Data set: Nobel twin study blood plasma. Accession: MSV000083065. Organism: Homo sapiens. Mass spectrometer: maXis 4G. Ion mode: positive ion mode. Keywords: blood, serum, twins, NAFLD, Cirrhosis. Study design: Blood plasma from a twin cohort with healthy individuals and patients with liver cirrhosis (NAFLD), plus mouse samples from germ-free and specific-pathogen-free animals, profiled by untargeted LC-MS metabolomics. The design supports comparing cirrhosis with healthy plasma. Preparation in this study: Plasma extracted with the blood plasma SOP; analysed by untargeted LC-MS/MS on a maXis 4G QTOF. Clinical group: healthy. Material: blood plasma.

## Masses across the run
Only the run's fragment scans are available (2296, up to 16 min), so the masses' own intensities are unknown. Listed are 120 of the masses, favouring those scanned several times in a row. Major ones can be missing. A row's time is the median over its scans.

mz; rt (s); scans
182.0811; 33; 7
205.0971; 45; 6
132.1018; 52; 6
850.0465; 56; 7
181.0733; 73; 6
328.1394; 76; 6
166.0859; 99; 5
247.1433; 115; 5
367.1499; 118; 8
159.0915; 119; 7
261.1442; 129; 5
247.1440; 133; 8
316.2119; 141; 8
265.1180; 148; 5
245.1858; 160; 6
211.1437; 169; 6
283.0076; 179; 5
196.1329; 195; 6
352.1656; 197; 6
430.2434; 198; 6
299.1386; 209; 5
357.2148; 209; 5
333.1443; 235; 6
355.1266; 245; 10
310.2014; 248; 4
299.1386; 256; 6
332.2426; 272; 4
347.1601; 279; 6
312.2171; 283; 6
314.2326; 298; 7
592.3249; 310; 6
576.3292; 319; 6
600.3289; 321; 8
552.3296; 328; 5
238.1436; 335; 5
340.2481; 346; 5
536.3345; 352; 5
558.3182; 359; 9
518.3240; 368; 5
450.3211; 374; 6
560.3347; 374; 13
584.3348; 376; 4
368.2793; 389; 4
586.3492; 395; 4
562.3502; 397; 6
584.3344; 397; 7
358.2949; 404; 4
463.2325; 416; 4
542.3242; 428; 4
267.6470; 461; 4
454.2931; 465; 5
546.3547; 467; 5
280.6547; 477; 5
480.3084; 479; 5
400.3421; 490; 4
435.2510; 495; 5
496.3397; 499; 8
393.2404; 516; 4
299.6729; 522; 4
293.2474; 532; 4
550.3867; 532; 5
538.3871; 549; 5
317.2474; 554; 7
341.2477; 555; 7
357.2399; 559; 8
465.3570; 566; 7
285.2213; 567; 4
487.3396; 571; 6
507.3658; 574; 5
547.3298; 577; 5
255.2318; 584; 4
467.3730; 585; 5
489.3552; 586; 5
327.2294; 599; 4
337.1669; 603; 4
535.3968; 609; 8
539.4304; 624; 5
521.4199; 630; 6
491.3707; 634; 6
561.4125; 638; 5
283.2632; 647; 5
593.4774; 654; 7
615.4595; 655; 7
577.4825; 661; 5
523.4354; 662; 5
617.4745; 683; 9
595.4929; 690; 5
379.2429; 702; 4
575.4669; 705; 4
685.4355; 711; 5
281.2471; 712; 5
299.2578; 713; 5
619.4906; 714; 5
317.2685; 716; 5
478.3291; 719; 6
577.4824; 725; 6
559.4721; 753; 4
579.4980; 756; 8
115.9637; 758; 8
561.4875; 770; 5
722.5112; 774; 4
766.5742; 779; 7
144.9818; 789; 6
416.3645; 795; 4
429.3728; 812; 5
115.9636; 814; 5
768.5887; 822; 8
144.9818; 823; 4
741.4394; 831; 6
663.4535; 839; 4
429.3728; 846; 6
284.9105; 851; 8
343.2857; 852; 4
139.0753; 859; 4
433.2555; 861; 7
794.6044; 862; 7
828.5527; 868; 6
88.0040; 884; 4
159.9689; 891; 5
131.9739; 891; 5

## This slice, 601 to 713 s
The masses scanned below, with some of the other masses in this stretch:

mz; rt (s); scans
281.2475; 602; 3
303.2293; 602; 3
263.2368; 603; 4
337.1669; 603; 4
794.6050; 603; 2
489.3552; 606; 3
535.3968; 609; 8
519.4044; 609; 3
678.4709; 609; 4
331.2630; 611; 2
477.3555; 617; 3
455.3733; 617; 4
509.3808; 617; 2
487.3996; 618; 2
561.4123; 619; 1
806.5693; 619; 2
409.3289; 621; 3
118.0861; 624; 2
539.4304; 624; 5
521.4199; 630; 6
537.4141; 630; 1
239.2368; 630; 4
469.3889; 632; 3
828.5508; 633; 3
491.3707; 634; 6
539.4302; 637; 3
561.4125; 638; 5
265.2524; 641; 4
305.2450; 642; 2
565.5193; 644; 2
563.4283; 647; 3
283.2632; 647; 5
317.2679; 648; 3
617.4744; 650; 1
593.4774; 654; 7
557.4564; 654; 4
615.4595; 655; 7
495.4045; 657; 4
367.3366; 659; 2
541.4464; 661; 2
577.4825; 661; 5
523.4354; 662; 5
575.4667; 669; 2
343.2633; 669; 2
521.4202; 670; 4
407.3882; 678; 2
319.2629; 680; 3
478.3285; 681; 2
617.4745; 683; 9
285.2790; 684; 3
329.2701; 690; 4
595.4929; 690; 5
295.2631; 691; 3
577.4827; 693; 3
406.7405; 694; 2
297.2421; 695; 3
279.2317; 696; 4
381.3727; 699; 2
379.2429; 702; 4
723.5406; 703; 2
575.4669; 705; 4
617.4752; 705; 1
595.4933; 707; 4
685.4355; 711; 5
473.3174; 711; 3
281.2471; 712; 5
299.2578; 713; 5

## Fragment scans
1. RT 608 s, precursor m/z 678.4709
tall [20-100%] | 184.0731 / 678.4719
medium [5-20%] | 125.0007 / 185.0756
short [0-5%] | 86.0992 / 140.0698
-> Ion formula C35H69NO9P+; adduct and structure open. Estimated probability 0.98. Class: Glycerophospholipids.

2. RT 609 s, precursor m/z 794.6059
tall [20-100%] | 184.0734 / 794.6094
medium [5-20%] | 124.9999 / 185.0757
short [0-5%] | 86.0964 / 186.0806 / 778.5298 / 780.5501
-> Lipid: PC O-38:5 (C46H84NO7P, [M+H]+).
Assigned peaks: m/z 124.9999 C2H6O4P+; m/z 794.6094 C46H85NO7P+ precursor

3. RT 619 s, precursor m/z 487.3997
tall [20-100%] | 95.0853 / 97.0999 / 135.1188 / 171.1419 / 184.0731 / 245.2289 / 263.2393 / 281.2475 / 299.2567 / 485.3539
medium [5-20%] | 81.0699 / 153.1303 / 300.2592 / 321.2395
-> Tentative composition C28H55O6+. A better scan would help confirm this.

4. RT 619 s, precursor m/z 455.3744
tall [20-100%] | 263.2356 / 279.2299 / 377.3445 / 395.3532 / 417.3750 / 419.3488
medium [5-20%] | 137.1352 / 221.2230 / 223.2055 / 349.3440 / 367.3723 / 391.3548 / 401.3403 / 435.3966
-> Tentative composition C27H51O5+. A better scan would help confirm this.

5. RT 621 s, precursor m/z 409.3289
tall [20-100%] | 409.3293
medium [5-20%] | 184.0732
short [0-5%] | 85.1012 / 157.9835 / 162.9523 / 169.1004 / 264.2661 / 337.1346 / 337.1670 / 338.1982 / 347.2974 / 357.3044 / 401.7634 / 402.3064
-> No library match. Formula: undetermined. By mass alone: 169.1004 C13H13+, 85.1012 C6H13+.

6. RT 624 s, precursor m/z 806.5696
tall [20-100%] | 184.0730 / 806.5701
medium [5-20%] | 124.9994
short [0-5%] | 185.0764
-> Level 3: PC 38:6 | C46H80NO8P | [M+H]+. Only the total of carbons and double bonds is known.
Assigned peaks: m/z 124.9994 C2H6O4P+; m/z 806.5701 C46H81NO8P+ precursor

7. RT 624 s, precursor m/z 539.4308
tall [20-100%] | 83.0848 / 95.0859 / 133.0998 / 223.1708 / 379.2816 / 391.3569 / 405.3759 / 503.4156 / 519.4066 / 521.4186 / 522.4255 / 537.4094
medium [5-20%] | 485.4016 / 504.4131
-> Ion formula C32H59O6+; adduct and structure open. A better scan would help confirm this.

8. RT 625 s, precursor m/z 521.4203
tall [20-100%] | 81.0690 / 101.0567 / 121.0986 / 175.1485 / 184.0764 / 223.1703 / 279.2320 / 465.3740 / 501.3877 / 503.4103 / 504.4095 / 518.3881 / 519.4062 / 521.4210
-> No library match. Formula: undetermined.

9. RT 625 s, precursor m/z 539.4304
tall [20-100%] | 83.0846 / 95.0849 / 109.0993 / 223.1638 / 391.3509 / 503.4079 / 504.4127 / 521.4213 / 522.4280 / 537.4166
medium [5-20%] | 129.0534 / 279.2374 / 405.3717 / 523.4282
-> Ion formula C32H59O6+; adduct and structure open. A better scan would help confirm this.

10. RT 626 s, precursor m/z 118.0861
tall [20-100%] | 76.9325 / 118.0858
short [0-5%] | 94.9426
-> Ion formula C5H12NO2+; adduct and structure open. A better scan would help confirm this.

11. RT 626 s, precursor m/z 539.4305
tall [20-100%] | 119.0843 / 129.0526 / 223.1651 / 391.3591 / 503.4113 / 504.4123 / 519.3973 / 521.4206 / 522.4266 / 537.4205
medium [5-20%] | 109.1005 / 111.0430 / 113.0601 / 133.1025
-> Tentative composition C32H59O6+.

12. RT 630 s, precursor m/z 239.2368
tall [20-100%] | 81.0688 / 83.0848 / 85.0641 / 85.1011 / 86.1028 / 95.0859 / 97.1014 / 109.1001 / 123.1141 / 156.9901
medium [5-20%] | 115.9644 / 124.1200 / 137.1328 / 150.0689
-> Ion formula C16H31O+; adduct and structure open. A better scan would help confirm this. Estimated probability 0.98.
Possible structures for C16H32O2 [M+H-H2O]+ (probability): Palmitic acid, CCCCCCCCCCCCCCCC(=O)O 32%; 2,3-dimethyltetradecanoic acid, CCCCCCCCCCCC(C)C(C)C(=O)O 6%; none of these 62%
Assigned peaks: m/z 81.0688 C6H9+; m/z 83.0848 C6H11+; m/z 85.0641 C5H9O+; m/z 85.1011 C6H13+; m/z 95.0859 C7H11+; m/z 97.1014 C7H13+; m/z 109.1001 C8H13+; m/z 137.1328 C10H17+

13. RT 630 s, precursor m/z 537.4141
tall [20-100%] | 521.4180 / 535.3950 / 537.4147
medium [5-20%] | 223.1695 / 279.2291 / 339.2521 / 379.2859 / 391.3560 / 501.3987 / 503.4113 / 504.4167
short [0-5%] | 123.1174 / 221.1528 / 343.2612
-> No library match. Formula: undetermined. Precursor loses C6H10O4 to 391.3560.

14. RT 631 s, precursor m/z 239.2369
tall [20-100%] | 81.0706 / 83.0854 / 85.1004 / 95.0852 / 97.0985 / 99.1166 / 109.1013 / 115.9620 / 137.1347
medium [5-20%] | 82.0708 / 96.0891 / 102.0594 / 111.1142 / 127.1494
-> Ion formula C16H31O+; adduct and structure open. A better scan would help confirm this. Estimated probability 0.97.
Assigned peaks: m/z 81.0706 C6H9+; m/z 83.0854 C6H11+; m/z 85.1004 C6H13+; m/z 95.0852 C7H11+; m/z 99.1166 C7H15+; m/z 109.1013 C8H13+

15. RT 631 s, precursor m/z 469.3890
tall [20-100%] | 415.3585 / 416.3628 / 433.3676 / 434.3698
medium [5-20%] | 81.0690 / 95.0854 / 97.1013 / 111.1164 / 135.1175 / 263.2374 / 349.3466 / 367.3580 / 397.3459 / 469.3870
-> Tentative composition C28H53O5+. Estimated probability 0.74.
Assigned peaks: m/z 81.0690 C6H9+; m/z 95.0854 C7H11+; m/z 97.1013 C7H13+; m/z 111.1164 C8H15+; m/z 349.3466 C24H45O+; m/z 397.3459 C28H45O+; m/z 433.3676 C28H49O3+ loss of 2 H2O; m/z 469.3870 C28H53O5+ precursor

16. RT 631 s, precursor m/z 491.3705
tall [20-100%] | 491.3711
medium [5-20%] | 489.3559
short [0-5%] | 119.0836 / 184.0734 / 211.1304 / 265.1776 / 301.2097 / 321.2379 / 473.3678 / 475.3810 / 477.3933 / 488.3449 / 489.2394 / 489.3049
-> Tentative composition C28H52NaO5+.

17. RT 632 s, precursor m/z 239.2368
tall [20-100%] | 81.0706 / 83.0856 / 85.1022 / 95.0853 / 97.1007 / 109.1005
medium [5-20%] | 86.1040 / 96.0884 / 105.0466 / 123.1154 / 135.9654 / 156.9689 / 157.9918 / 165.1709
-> [M+H-H2O]+ of C16H32O2; a weak lead is Palmitic acid, CCCCCCCCCCCCCCCC(=O)O or something close to it. Estimated probability 0.57.
Assigned peaks: m/z 81.0706 C6H9+; m/z 83.0856 C6H11+; m/z 95.0853 C7H11+; m/z 97.1007 C7H13+; m/z 109.1005 C8H13+

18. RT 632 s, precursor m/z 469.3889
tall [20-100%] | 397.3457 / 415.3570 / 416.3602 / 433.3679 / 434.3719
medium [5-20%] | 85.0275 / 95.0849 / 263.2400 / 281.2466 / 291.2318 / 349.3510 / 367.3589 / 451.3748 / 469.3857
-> Tentative composition C28H53O5+. Estimated probability 0.74.
Assigned peaks: m/z 85.0275 C4H5O2+; m/z 95.0849 C7H11+; m/z 281.2466 C18H33O2+; m/z 397.3457 C28H45O+; m/z 415.3570 C28H47O2+ loss of 3 H2O; m/z 433.3679 C28H49O3+ loss of 2 H2O; m/z 469.3857 C28H53O5+ precursor

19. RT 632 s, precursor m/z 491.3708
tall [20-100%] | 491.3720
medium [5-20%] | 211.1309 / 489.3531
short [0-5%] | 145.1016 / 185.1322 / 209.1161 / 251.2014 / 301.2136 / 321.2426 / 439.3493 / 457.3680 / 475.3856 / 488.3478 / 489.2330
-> Tentative composition C28H52NaO5+.

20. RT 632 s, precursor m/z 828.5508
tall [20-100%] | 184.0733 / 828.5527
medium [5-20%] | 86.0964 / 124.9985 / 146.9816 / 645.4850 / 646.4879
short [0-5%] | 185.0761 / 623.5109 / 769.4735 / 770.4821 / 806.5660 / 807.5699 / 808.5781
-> Tentative composition C46H80NNaO8P+. Estimated probability 0.63. Class: Glycerophospholipids.
Assigned peaks: m/z 86.0964 C5H12N+; m/z 146.9816 C2H5NaO4P+; m/z 769.4735 C43H71NaO8P+ loss of C3H9N; m/z 828.5527 C46H80NNaO8P+ precursor

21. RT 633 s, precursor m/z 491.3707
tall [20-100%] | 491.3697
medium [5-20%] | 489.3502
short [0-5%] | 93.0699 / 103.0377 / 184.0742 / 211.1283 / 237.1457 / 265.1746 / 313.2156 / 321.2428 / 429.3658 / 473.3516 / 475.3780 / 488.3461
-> Tentative composition C28H52NaO5+. A better scan would help confirm this.

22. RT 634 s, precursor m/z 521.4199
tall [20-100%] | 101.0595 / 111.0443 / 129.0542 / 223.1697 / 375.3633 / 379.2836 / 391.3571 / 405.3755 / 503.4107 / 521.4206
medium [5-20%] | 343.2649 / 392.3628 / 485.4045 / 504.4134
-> Tentative composition C32H57O5+. A better scan would help confirm this.

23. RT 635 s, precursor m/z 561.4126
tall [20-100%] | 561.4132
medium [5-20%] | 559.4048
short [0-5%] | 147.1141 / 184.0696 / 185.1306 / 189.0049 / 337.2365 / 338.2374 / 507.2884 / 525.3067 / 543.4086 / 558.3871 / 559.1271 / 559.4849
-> Tentative composition C32H58NaO6+. This ion alone may not settle the call.

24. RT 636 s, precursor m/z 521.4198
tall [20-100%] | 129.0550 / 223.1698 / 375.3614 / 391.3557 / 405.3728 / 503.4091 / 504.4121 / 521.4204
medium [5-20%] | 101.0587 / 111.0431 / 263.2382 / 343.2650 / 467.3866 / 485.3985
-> Tentative composition C32H57O5+. A better scan would help confirm this. Estimated probability 0.87.
Assigned peaks: m/z 101.0587 C5H9O2+; m/z 111.0431 C6H7O2+; m/z 129.0550 C6H9O3+; m/z 375.3614 C26H47O+; m/z 391.3557 C26H47O2+; m/z 405.3728 C27H49O2+; m/z 467.3866 C32H51O2+ loss of 3 H2O; m/z 485.3985 C32H53O3+ loss of 2 H2O; m/z 503.4091 C32H55O4+ loss of H2O; m/z 521.4204 C32H57O5+ precursor

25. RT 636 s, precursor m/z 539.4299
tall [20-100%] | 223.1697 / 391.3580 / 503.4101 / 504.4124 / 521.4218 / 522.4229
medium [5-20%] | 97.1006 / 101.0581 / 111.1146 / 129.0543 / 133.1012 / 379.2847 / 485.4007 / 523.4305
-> Tentative composition C32H59O6+.

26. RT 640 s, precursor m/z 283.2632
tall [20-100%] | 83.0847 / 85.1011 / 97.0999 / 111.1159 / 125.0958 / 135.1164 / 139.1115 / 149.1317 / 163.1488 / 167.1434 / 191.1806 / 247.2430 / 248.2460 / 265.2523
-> Ion formula C18H35O2+; adduct and structure open. Estimated probability 1.00.
Assigned peaks: m/z 83.0847 C6H11+; m/z 85.1011 C6H13+; m/z 111.1159 C8H15+; m/z 125.0958 C8H13O+; m/z 135.1164 C10H15+; m/z 139.1115 C9H15O+; m/z 149.1317 C11H17+; m/z 167.1434 C11H19O+; m/z 265.2523 C18H33O+ loss of H2O

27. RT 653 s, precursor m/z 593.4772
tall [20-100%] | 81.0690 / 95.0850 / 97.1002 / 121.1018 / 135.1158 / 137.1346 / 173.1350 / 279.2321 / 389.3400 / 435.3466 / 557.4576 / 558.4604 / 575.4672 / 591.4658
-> Ion formula C36H65O6+; adduct and structure open. Estimated probability 0.95.
Assigned peaks: m/z 81.0690 C6H9+; m/z 95.0850 C7H11+; m/z 97.1002 C7H13+; m/z 121.1018 C9H13+; m/z 135.1158 C10H15+; m/z 279.2321 C18H31O2+; m/z 389.3400 C26H45O2+; m/z 435.3466 C27H47O4+; m/z 575.4672 C36H63O5+ loss of H2O

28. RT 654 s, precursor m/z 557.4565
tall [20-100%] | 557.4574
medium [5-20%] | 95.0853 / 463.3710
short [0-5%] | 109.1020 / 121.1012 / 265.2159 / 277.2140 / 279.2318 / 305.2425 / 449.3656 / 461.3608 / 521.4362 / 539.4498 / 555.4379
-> Ion formula C36H61O4+; adduct and structure open. Estimated probability 0.94.
Assigned peaks: m/z 95.0853 C7H11+; m/z 121.1012 C9H13+; m/z 265.2159 C17H29O2+; m/z 279.2318 C18H31O2+; m/z 461.3608 C29H49O4+ loss of C7H12; m/z 557.4574 C36H61O4+ precursor

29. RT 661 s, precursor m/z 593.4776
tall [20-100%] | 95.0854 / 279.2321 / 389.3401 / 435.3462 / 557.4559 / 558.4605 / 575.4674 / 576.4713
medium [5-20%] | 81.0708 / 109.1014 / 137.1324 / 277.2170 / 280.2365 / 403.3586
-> Ion formula C36H65O6+; adduct and structure open. Estimated probability 0.95.
Assigned peaks: m/z 95.0854 C7H11+; m/z 109.1014 C8H13+; m/z 137.1324 C10H17+; m/z 279.2321 C18H31O2+; m/z 389.3401 C26H45O2+; m/z 435.3462 C27H47O4+; m/z 557.4559 C36H61O4+ loss of 2 H2O; m/z 575.4674 C36H63O5+ loss of H2O

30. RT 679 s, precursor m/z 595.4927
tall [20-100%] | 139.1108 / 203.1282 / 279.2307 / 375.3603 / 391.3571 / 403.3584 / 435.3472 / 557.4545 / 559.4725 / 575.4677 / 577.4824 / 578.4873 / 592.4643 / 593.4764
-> Tentative composition C36H67O6+. Estimated probability 0.87.
Assigned peaks: m/z 139.1108 C9H15O+; m/z 203.1282 C10H19O4+; m/z 279.2307 C18H31O2+; m/z 375.3603 C26H47O+; m/z 391.3571 C26H47O2+; m/z 435.3472 C27H47O4+; m/z 559.4725 C36H63O4+ loss of 2 H2O; m/z 577.4824 C36H65O5+ loss of H2O

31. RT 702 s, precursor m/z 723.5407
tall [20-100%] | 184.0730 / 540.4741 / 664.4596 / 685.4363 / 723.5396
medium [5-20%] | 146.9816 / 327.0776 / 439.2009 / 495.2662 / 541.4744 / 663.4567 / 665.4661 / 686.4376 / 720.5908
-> Ion formula C39H77N2NaO6P+; adduct and structure open. Estimated probability 0.94.
Assigned peaks: m/z 146.9816 C2H5NaO4P+; m/z 723.5396 C39H77N2NaO6P+ precursor

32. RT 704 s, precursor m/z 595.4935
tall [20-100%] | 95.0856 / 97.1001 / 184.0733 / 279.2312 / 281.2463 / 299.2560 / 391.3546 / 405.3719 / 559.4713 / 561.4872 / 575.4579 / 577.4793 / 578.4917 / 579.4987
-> Level 4: C36H67O6+.
Assigned peaks: m/z 95.0856 C7H11+; m/z 97.1001 C7H13+; m/z 279.2312 C18H31O2+; m/z 281.2463 C18H33O2+; m/z 391.3546 C26H47O2+; m/z 405.3719 C27H49O2+; m/z 559.4713 C36H63O4+ loss of 2 H2O; m/z 577.4793 C36H65O5+ loss of H2O

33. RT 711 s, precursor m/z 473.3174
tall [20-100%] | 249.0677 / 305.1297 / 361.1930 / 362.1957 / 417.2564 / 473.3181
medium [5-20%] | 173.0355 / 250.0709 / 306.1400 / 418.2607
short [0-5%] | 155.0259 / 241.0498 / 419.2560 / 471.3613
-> Likely formula C29H45O3P ([M+H]+, ion C29H46O3P+). Estimated probability 0.93. Class: Benzene and substituted derivatives.
Possible structures for C29H45O3P [M+H]+ (probability): CC(C)(C)c1ccc(OP(C)(=O)Oc2ccc(C(C)(C)C)cc2C(C)(C)C)c(C(C)(C)C)c1 25%; bis(2,4-ditert-butylphenyl) methyl phosphite, COP(Oc1ccc(C(C)(C)C)cc1C(C)(C)C)Oc1ccc(C(C)(C)C)cc1C(C)(C)C 14%; Cc1cc(C(C)(C)C)c(OP(O)Oc2ccc(C(C)(C)C)cc2C(C)(C)C)c(C(C)(C)C)c1 11%; none of these 50%
Assigned peaks: m/z 173.0355 C7H10O3P+; m/z 249.0677 C13H14O3P+; m/z 305.1297 C17H22O3P+; m/z 361.1930 C21H30O3P+; m/z 473.3181 C29H46O3P+ precursor

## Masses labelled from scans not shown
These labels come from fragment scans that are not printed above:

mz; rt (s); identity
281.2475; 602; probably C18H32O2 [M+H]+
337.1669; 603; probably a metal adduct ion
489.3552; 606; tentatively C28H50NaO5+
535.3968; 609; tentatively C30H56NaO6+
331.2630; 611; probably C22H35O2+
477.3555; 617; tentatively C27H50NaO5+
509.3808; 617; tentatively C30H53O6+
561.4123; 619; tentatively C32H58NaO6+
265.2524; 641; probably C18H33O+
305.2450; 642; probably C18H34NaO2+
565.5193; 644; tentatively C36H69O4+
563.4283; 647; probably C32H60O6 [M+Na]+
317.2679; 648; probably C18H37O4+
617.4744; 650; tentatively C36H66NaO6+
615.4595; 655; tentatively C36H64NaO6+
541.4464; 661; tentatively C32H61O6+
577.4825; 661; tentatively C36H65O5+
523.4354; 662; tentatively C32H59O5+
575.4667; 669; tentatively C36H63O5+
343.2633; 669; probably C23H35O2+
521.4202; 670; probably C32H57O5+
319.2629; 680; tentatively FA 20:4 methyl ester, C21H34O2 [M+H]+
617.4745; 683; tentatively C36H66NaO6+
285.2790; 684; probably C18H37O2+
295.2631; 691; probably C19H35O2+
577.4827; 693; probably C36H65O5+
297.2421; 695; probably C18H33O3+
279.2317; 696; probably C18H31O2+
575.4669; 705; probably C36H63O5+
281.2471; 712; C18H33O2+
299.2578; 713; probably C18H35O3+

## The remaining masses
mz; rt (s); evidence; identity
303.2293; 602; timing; probably [M+Na]+ of the molecule that gives 281.2475 (C18H32O2)
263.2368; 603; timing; probably [M+H-H2O]+ of the molecule that gives 281.2475 (C18H32O2)
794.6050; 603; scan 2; PC O-38:5, C46H84NO7P [M+H]+
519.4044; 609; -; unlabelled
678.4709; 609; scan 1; C35H69NO9P+
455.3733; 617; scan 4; tentatively C27H51O5+
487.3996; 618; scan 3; tentatively C28H55O6+
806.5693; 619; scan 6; PC 38:6, C46H80NO8P [M+H]+
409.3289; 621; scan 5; unlabelled
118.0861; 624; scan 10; probably C5H12NO2+
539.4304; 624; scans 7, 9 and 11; probably C32H59O6+
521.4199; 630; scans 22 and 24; tentatively C32H57O5+
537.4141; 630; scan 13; unlabelled
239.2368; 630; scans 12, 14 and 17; tentatively Palmitic acid or an isomer, C16H32O2 [M+H-H2O]+
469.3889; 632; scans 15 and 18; tentatively C28H53O5+
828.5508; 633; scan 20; tentatively C46H80NNaO8P+
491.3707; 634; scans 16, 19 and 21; tentatively C28H52NaO5+
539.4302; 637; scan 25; tentatively C32H59O6+
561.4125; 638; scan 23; tentatively C32H58NaO6+
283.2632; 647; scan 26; C18H35O2+
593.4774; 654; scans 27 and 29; C36H65O6+
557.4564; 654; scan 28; C36H61O4+
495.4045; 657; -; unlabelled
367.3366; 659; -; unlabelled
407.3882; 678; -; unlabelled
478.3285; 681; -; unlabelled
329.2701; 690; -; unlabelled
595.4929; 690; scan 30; tentatively C36H67O6+
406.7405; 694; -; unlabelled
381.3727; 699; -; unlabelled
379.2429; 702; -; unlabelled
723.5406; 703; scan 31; C39H77N2NaO6P+
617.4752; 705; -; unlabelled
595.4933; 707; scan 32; C36H67O6+
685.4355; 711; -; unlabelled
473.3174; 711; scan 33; probably C29H45O3P [M+H]+

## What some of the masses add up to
- At 602 s, 3 masses probably come from one molecule, C18H32O2: 281.2475 [M+H]+, 303.2293 [M+Na]+ and 263.2368 [M+H-H2O]+.